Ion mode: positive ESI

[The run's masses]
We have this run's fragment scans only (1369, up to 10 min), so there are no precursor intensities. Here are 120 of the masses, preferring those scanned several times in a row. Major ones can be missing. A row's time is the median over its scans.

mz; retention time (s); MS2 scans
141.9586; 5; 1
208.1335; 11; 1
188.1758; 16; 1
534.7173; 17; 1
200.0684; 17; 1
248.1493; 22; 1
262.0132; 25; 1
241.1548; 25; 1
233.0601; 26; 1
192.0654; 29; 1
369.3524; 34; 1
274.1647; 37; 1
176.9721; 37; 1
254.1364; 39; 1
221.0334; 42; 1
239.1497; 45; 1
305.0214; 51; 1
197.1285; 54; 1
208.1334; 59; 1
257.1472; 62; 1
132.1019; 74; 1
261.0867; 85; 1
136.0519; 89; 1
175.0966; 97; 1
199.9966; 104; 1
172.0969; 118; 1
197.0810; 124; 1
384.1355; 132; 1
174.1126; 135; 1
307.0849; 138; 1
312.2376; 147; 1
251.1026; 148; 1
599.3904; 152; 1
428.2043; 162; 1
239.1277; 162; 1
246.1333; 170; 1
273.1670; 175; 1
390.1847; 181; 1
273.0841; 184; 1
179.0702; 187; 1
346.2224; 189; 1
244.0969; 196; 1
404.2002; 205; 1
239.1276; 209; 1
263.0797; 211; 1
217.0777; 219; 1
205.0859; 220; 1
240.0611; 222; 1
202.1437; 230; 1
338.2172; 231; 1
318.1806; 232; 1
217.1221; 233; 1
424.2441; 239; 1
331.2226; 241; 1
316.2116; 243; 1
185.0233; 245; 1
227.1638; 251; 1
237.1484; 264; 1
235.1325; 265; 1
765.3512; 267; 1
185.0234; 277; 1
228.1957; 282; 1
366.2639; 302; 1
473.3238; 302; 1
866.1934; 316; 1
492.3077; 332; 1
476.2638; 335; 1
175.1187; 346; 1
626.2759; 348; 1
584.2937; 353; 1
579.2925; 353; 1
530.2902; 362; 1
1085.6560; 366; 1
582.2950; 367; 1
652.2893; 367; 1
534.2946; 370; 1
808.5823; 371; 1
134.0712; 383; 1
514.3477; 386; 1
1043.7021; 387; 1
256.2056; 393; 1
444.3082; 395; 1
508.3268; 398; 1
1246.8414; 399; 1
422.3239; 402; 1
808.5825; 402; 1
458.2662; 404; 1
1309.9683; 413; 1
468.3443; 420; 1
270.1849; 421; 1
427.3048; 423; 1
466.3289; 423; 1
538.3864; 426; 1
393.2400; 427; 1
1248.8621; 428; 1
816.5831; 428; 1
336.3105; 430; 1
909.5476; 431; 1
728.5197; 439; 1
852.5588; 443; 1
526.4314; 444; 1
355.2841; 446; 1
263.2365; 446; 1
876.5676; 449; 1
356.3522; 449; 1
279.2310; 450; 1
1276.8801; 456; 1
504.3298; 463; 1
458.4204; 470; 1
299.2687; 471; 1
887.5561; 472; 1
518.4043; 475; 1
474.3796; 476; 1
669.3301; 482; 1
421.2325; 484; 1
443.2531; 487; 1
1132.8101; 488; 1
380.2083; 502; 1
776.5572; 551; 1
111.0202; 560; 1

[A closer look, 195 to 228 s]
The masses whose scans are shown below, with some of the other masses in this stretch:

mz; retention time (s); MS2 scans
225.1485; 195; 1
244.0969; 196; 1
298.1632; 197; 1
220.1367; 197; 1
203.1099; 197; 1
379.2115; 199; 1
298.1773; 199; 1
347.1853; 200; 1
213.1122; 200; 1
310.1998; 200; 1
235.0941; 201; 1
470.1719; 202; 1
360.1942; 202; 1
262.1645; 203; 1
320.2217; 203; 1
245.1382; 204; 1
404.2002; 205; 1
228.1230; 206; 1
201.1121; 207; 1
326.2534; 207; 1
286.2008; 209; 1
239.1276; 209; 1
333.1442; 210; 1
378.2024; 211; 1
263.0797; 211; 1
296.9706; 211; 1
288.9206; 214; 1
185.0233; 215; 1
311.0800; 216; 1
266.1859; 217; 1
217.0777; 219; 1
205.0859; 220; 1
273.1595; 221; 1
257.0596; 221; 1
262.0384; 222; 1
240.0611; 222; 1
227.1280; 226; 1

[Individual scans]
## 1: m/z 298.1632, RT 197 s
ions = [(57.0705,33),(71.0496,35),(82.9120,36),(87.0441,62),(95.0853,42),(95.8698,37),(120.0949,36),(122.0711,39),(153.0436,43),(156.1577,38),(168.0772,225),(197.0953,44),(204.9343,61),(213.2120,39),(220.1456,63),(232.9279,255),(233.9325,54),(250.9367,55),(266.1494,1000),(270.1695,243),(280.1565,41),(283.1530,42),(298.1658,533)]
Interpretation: Neutral losses: CO to 270.1695. Small ions: 87.0441 C4H7O2+.

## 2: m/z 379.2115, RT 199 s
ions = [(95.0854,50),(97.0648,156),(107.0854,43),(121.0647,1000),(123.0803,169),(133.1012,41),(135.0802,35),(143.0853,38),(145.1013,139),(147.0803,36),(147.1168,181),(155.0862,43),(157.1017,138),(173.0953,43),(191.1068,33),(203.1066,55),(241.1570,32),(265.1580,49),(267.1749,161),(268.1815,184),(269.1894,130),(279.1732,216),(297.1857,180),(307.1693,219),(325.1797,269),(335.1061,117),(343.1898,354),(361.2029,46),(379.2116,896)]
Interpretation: C21H31O6+; most likely C21H30O6 as [M+H]+. No structure assigned. Class: Steroids and steroid derivatives.
Annotated peaks:
- 95.0854 C7H11+
- 97.0648 C6H9O+
- 107.0854 C8H11+
- 121.0647 C8H9O+
- 123.0803 C8H11O+
- 133.1012 C10H13+
- 145.1013 C11H13+
- 147.1168 C11H15+
- 155.0862 C12H11+
- 157.1017 C12H13+
- 173.0953 C12H13O+
- 203.1066 C13H15O2+
- 265.1580 C19H21O+
- 267.1749 C19H23O+
- 268.1815 C19H24O+•
- 269.1894 C19H25O+
- 279.1732 C20H23O+
- 297.1857 C20H25O2+
- 307.1693 C21H23O2+
- 325.1797 C21H25O3+ (loss of 3 H2O)
- 343.1898 C21H27O4+ (loss of 2 H2O)
- 379.2116 C21H31O6+ precursor
Possible structures for C21H30O6 [M+H]+ (probability):
- CC12CCC(=O)C=C1CCC1C2C(O)CC2(C)C1CCC2(O)C(=O)C(O)O (0.14)
- 18-hydroxycortisol, CC12CCC(=O)C=C1CCC1C2C(O)CC2(CO)C1CCC2(O)C(=O)CO (0.08)
- CC12CCC(=O)C=C1CC(O)C1C2C(O)CC2(C)C1CCC2(O)C(=O)CO (0.05)
- CC12CCC(=O)C=C1CCC1C2C(O)CC23COC(O)(CO)C2(O)CCC13 (0.05)
- CC12CCC(=O)C=C1CCC1C2C(O)CC2(C)C(O)(C(=O)CO)CCC12O (0.04)
- something else (0.64)

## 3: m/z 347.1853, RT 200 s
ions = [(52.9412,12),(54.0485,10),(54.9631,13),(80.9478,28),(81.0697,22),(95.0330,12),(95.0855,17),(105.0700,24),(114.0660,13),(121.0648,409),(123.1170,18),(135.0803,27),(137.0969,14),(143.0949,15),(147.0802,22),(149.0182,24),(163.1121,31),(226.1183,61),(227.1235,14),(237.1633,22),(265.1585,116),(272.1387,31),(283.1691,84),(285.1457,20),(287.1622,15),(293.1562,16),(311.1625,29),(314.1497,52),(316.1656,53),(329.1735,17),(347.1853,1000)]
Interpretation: Ion formula C20H27O5+; adduct and structure open.
Annotated peaks:
- 81.0697 C6H9+
- 95.0855 C7H11+
- 105.0700 C8H9+
- 121.0648 C8H9O+
- 123.1170 C9H15+
- 135.0803 C9H11O+
- 147.0802 C10H11O+
- 163.1121 C11H15O+
- 237.1633 C18H21+
- 265.1585 C19H21O+
- 283.1691 C19H23O2+ (loss of CH2O2 + H2O)
- 316.1656 C19H24O4+•
- 329.1735 C20H25O4+ (loss of H2O)
- 347.1853 C20H27O5+ precursor

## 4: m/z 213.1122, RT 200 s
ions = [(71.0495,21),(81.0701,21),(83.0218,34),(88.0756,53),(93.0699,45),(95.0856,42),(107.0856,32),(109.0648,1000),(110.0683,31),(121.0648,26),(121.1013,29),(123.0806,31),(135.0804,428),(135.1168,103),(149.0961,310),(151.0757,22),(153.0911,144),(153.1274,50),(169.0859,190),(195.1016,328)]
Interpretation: Ion formula C11H17O4+; adduct and structure open.
Annotated peaks:
- 93.0699 C7H9+
- 95.0856 C7H11+
- 109.0648 C7H9O+
- 135.0804 C9H11O+ (loss of C2H6O3)
- 135.1168 C10H15+ (loss of CH2O4)
- 149.0961 C10H13O+ (loss of CH2O2 + H2O)
- 153.0911 C9H13O2+ (loss of C2H4O2)
- 169.0859 C9H13O3+ (loss of C2H4O)
- 195.1016 C11H15O3+ (loss of H2O)

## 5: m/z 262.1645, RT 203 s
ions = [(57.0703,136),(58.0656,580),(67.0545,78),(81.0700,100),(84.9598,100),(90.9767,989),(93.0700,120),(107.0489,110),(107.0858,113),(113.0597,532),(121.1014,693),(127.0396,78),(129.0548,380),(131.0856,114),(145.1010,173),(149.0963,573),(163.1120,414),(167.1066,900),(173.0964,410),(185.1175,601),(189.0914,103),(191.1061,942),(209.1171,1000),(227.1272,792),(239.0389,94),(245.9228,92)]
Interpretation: Ion formula C12H24NO5+; adduct and structure open.
Annotated peaks:
- 57.0703 C4H9+
- 67.0545 C5H7+
- 81.0700 C6H9+
- 93.0700 C7H9+
- 107.0489 C7H7O+
- 107.0858 C8H11+
- 113.0597 C6H9O2+
- 121.1014 C9H13+
- 127.0396 C6H7O3+
- 129.0548 C6H9O3+
- 131.0856 C10H11+
- 145.1010 C11H13+
- 149.0963 C10H13O+
- 163.1120 C11H15O+
- 167.1066 C10H15O2+
- 173.0964 C12H13O+
- 185.1175 C10H17O3+ (loss of C2H7NO2)
- 191.1061 C12H15O2+
- 209.1171 C12H17O3+ (loss of 2 H2O + NH3)
- 227.1272 C12H19O4+ (loss of H2O + NH3)

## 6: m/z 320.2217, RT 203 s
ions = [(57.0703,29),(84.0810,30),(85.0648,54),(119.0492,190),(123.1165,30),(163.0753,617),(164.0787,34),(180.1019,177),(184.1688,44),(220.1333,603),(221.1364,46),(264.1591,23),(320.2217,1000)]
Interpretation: C19H30NO3+; most likely C19H29NO3 as [M+H]+. No structure assigned. Class: Benzene and substituted derivatives.
Annotated peaks:
- 57.0703 C4H9+
- 84.0810 C5H10N+
- 85.0648 C5H9O+
- 119.0492 C8H7O+
- 123.1165 C9H15+
- 163.0753 C10H11O2+
- 180.1019 C10H14NO2+
- 184.1688 C11H22NO+
- 220.1333 C13H18NO2+
- 320.2217 C19H30NO3+ precursor
Possible structures for C19H29NO3 [M+H]+ (probability):
- Cc1ccc(C(=O)OCCN2C(C)(C)CC(O)CC2(C)C)cc1 (in silico) (0.15)
- something else (0.85)

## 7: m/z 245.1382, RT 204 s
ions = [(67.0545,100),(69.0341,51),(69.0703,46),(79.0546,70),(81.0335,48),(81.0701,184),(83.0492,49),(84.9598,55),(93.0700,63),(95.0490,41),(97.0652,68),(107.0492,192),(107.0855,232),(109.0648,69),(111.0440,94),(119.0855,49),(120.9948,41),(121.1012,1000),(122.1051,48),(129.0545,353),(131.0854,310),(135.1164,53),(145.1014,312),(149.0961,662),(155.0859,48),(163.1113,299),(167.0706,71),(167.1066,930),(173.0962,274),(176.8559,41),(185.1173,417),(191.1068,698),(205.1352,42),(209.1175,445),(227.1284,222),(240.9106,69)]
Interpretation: C12H21O5+; most likely C12H20O5 as [M+H]+. No structure assigned.
Annotated peaks:
- 67.0545 C5H7+
- 69.0341 C4H5O+
- 69.0703 C5H9+
- 79.0546 C6H7+
- 81.0335 C5H5O+
- 81.0701 C6H9+
- 83.0492 C5H7O+
- 93.0700 C7H9+
- 95.0490 C6H7O+
- 97.0652 C6H9O+
- 107.0492 C7H7O+
- 107.0855 C8H11+
- 109.0648 C7H9O+
- 111.0440 C6H7O2+
- 119.0855 C9H11+
- 121.1012 C9H13+
- 129.0545 C6H9O3+
- 131.0854 C10H11+
- 135.1164 C10H15+
- 145.1014 C11H13+
- 149.0961 C10H13O+
- 155.0859 C12H11+
- 163.1113 C11H15O+
- 167.0706 C9H11O3+
- 167.1066 C10H15O2+ (loss of C2H6O3)
- 173.0962 C12H13O+
- 185.1173 C10H17O3+ (loss of C2H4O2)
- 191.1068 C12H15O2+ (loss of 3 H2O)
- 209.1175 C12H17O3+ (loss of 2 H2O)
- 227.1284 C12H19O4+ (loss of H2O)
Possible structures for C12H20O5 [M+H]+ (probability):
- 6-[5-(carboxymethyl)oxolan-2-yl]hexanoic acid, O=C(O)CCCCCC1CCC(CC(=O)O)O1 (0.11)
- something else (0.89)

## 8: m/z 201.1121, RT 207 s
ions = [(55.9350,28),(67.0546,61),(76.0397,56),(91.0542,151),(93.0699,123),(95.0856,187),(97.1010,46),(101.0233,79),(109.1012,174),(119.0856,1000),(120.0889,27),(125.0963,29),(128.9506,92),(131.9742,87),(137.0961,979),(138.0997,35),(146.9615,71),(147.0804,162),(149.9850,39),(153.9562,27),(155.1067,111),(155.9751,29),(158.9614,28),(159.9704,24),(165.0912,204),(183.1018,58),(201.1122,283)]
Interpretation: Ion formula C10H17O4+; adduct and structure open.
Annotated peaks:
- 67.0546 C5H7+
- 91.0542 C7H7+
- 93.0699 C7H9+
- 95.0856 C7H11+
- 97.1010 C7H13+
- 101.0233 C4H5O3+
- 109.1012 C8H13+ (loss of C2H4O4)
- 119.0856 C9H11+
- 137.0961 C9H13O+ (loss of CH2O2 + H2O)
- 147.0804 C10H11O+ (loss of 3 H2O)
- 155.1067 C9H15O2+ (loss of CH2O2)
- 165.0912 C10H13O2+ (loss of 2 H2O)
- 183.1018 C10H15O3+ (loss of H2O)
- 201.1122 C10H17O4+ precursor

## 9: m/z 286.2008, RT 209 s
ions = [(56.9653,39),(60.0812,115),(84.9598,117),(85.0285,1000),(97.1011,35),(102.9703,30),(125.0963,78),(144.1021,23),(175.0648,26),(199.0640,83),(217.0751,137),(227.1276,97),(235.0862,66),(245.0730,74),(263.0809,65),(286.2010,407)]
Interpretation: acylcarnitine; CAR 8:1; C15H27NO4; [M+H]+. Double-bond position and branching are not determined.
Annotated peaks:
- 60.0812 C3H10N+
- 85.0285 C4H5O2+
- 125.0963 C8H13O+
- 227.1276 C12H19O4+ (loss of C3H9N)
- 286.2010 C15H28NO4+ precursor

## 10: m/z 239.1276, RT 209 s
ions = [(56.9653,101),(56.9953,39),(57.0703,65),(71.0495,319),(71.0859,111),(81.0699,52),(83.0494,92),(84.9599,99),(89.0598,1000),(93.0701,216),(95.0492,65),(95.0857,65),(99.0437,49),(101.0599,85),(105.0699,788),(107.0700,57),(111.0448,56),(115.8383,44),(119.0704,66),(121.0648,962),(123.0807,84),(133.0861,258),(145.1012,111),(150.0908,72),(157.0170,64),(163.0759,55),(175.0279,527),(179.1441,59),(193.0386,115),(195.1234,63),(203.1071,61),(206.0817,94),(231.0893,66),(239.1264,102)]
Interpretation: C13H19O4+; most likely C13H18O4 as [M+H]+. No structure assigned.
Annotated peaks:
- 57.0703 C4H9+
- 71.0495 C4H7O+
- 71.0859 C5H11+
- 81.0699 C6H9+
- 83.0494 C5H7O+
- 89.0598 C4H9O2+
- 93.0701 C7H9+
- 95.0492 C6H7O+
- 95.0857 C7H11+
- 99.0437 C5H7O2+
- 101.0599 C5H9O2+
- 105.0699 C8H9+
- 107.0700 C4H11O3+
- 111.0448 C6H7O2+
- 119.0704 C5H11O3+
- 121.0648 C8H9O+
- 123.0807 C8H11O+
- 133.0861 C6H13O3+
- 145.1012 C11H13+ (loss of C2H6O4)
- 163.0759 C10H11O2+ (loss of C3H8O2)
- 203.1071 C13H15O2+ (loss of 2 H2O)
- 239.1264 C13H19O4+ precursor
Possible structures for C13H18O4 [M+H]+ (probability):
- Cc1ccc(C2OCC(CO)(CO)CO2)cc1 (0.21)
- [2-benzyl-5-(hydroxymethyl)-1,3-dioxan-5-yl]methanol, OCC1(CO)COC(Cc2ccccc2)OC1 (0.03)
- something else (0.76)

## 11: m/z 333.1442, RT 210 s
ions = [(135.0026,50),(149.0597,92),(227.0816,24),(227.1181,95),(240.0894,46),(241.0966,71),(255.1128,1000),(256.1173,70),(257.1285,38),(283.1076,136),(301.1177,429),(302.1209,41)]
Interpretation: C17H21N2O5+; most likely C17H20N2O5 as [M+H]+. No structure assigned.
Annotated peaks:
- 149.0597 C9H9O2+
- 227.1181 C14H15N2O+
- 241.0966 C14H13N2O2+ (loss of C3H8O3)
- 255.1128 C15H15N2O2+ (loss of C2H6O3)
- 283.1076 C16H15N2O3+
- 301.1177 C16H17N2O4+ (loss of CH4O)

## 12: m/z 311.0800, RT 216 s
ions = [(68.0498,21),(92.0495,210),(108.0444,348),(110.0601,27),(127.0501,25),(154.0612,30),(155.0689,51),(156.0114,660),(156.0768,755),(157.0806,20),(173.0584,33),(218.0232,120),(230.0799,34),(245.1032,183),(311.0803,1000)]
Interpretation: Putatively Sulfadimethoxine (C12H14N4O4S, [M+H]+): COc1cc(NS(=O)(=O)c2ccc(N)cc2)nc(OC)n1 Alternative with the same formula: Sulfadoxine (COc1ncnc(NS(=O)(=O)c2ccc(N)cc2)c1OC). Class: Benzene and substituted derivatives.
Annotated peaks:
- 92.0495 C6H6N+
- 108.0444 C6H6NO+
- 110.0601 C6H8NO+
- 127.0501 C5H7N2O2+
- 154.0612 C6H8N3O2+
- 156.0114 C6H6NO2S+
- 156.0768 C6H10N3O2+
- 218.0232 C6H8N3O4S+ (loss of C6H7N)
- 245.1032 C12H13N4O2+ (loss of H2O2S)
- 311.0803 C12H15N4O4S+ precursor

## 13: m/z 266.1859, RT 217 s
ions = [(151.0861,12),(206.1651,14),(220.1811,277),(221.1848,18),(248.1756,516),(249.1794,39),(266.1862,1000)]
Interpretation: C14H24N3O2+; most likely C14H23N3O2 as [M+H]+. No structure assigned.
Annotated peaks:
- 220.1811 C13H22N3+ (loss of CH2O2)
- 248.1756 C14H22N3O+ (loss of H2O)
- 266.1862 C14H24N3O2+ precursor

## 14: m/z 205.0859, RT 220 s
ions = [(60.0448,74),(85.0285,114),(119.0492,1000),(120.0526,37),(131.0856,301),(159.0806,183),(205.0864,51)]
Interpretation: Ion formula C12H13O3+; adduct and structure open.
Annotated peaks:
- 85.0285 C4H5O2+
- 119.0492 C8H7O+ (loss of C4H6O2)
- 131.0856 C10H11+ (loss of C2H2O3)
- 159.0806 C11H11O+ (loss of CH2O2)
- 205.0864 C12H13O3+ precursor

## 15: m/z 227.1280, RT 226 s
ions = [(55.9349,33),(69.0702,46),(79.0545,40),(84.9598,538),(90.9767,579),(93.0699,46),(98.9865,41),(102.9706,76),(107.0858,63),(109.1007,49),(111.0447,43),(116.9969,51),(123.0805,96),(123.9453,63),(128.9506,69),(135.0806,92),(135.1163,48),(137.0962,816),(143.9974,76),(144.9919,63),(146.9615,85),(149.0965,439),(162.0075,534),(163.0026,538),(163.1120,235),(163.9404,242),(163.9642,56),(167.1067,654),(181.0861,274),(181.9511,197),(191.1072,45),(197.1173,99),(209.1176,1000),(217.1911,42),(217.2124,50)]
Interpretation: Ion formula C12H19O4+; adduct and structure open.
Annotated peaks:
- 69.0702 C5H9+
- 79.0545 C6H7+
- 93.0699 C7H9+
- 107.0858 C8H11+
- 109.1007 C8H13+
- 111.0447 C6H7O2+
- 123.0805 C8H11O+
- 135.0806 C9H11O+ (loss of C3H8O3)
- 135.1163 C10H15+ (loss of C2H4O4)
- 137.0962 C9H13O+ (loss of C3H6O3)
- 149.0965 C10H13O+ (loss of C2H6O3)
- 163.1120 C11H15O+ (loss of CH2O2 + H2O)
- 167.1067 C10H15O2+ (loss of C2H4O2)
- 181.0861 C10H13O3+ (loss of C2H6O)
- 191.1072 C12H15O2+ (loss of 2 H2O)
- 197.1173 C11H17O3+ (loss of CH2O)
- 209.1176 C12H17O3+ (loss of H2O)

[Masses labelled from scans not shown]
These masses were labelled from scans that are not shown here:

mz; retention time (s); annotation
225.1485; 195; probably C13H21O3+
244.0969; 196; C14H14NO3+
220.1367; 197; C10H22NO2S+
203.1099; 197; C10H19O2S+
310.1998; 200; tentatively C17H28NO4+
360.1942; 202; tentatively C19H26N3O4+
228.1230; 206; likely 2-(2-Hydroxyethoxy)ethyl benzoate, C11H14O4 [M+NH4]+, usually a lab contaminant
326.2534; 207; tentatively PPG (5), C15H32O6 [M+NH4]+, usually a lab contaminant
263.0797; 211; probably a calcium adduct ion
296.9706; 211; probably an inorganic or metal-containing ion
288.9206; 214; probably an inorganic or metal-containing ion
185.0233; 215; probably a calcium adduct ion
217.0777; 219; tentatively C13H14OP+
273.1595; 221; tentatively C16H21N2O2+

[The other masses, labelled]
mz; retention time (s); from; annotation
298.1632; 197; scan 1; not assigned
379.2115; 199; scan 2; probably C21H30O6 [M+H]+
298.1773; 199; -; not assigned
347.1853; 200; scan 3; C20H27O5+
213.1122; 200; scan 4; C11H17O4+
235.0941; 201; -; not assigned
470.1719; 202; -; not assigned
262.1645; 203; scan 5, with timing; probably [M+NH4]+ of the molecule that gives 245.1382 (C12H20O5)
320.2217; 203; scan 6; probably C19H29NO3 [M+H]+
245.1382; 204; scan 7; probably C12H20O5 [M+H]+
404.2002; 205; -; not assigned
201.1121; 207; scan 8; C10H17O4+
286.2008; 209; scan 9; CAR 8:1, C15H27NO4 [M+H]+
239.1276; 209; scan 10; probably C13H18O4 [M+H]+
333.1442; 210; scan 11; probably C17H20N2O5 [M+H]+
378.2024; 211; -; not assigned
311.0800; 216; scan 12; putatively Sulfadimethoxine or an isomer, C12H14N4O4S [M+H]+, often an added standard
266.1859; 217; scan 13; probably C14H23N3O2 [M+H]+
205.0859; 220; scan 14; C12H13O3+
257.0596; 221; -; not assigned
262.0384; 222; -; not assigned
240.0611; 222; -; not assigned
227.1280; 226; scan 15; C12H19O4+

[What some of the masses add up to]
- At 204 s, 2 masses probably come from one molecule, C12H20O5: 245.1382 [M+H]+ and 262.1645 [M+NH4]+.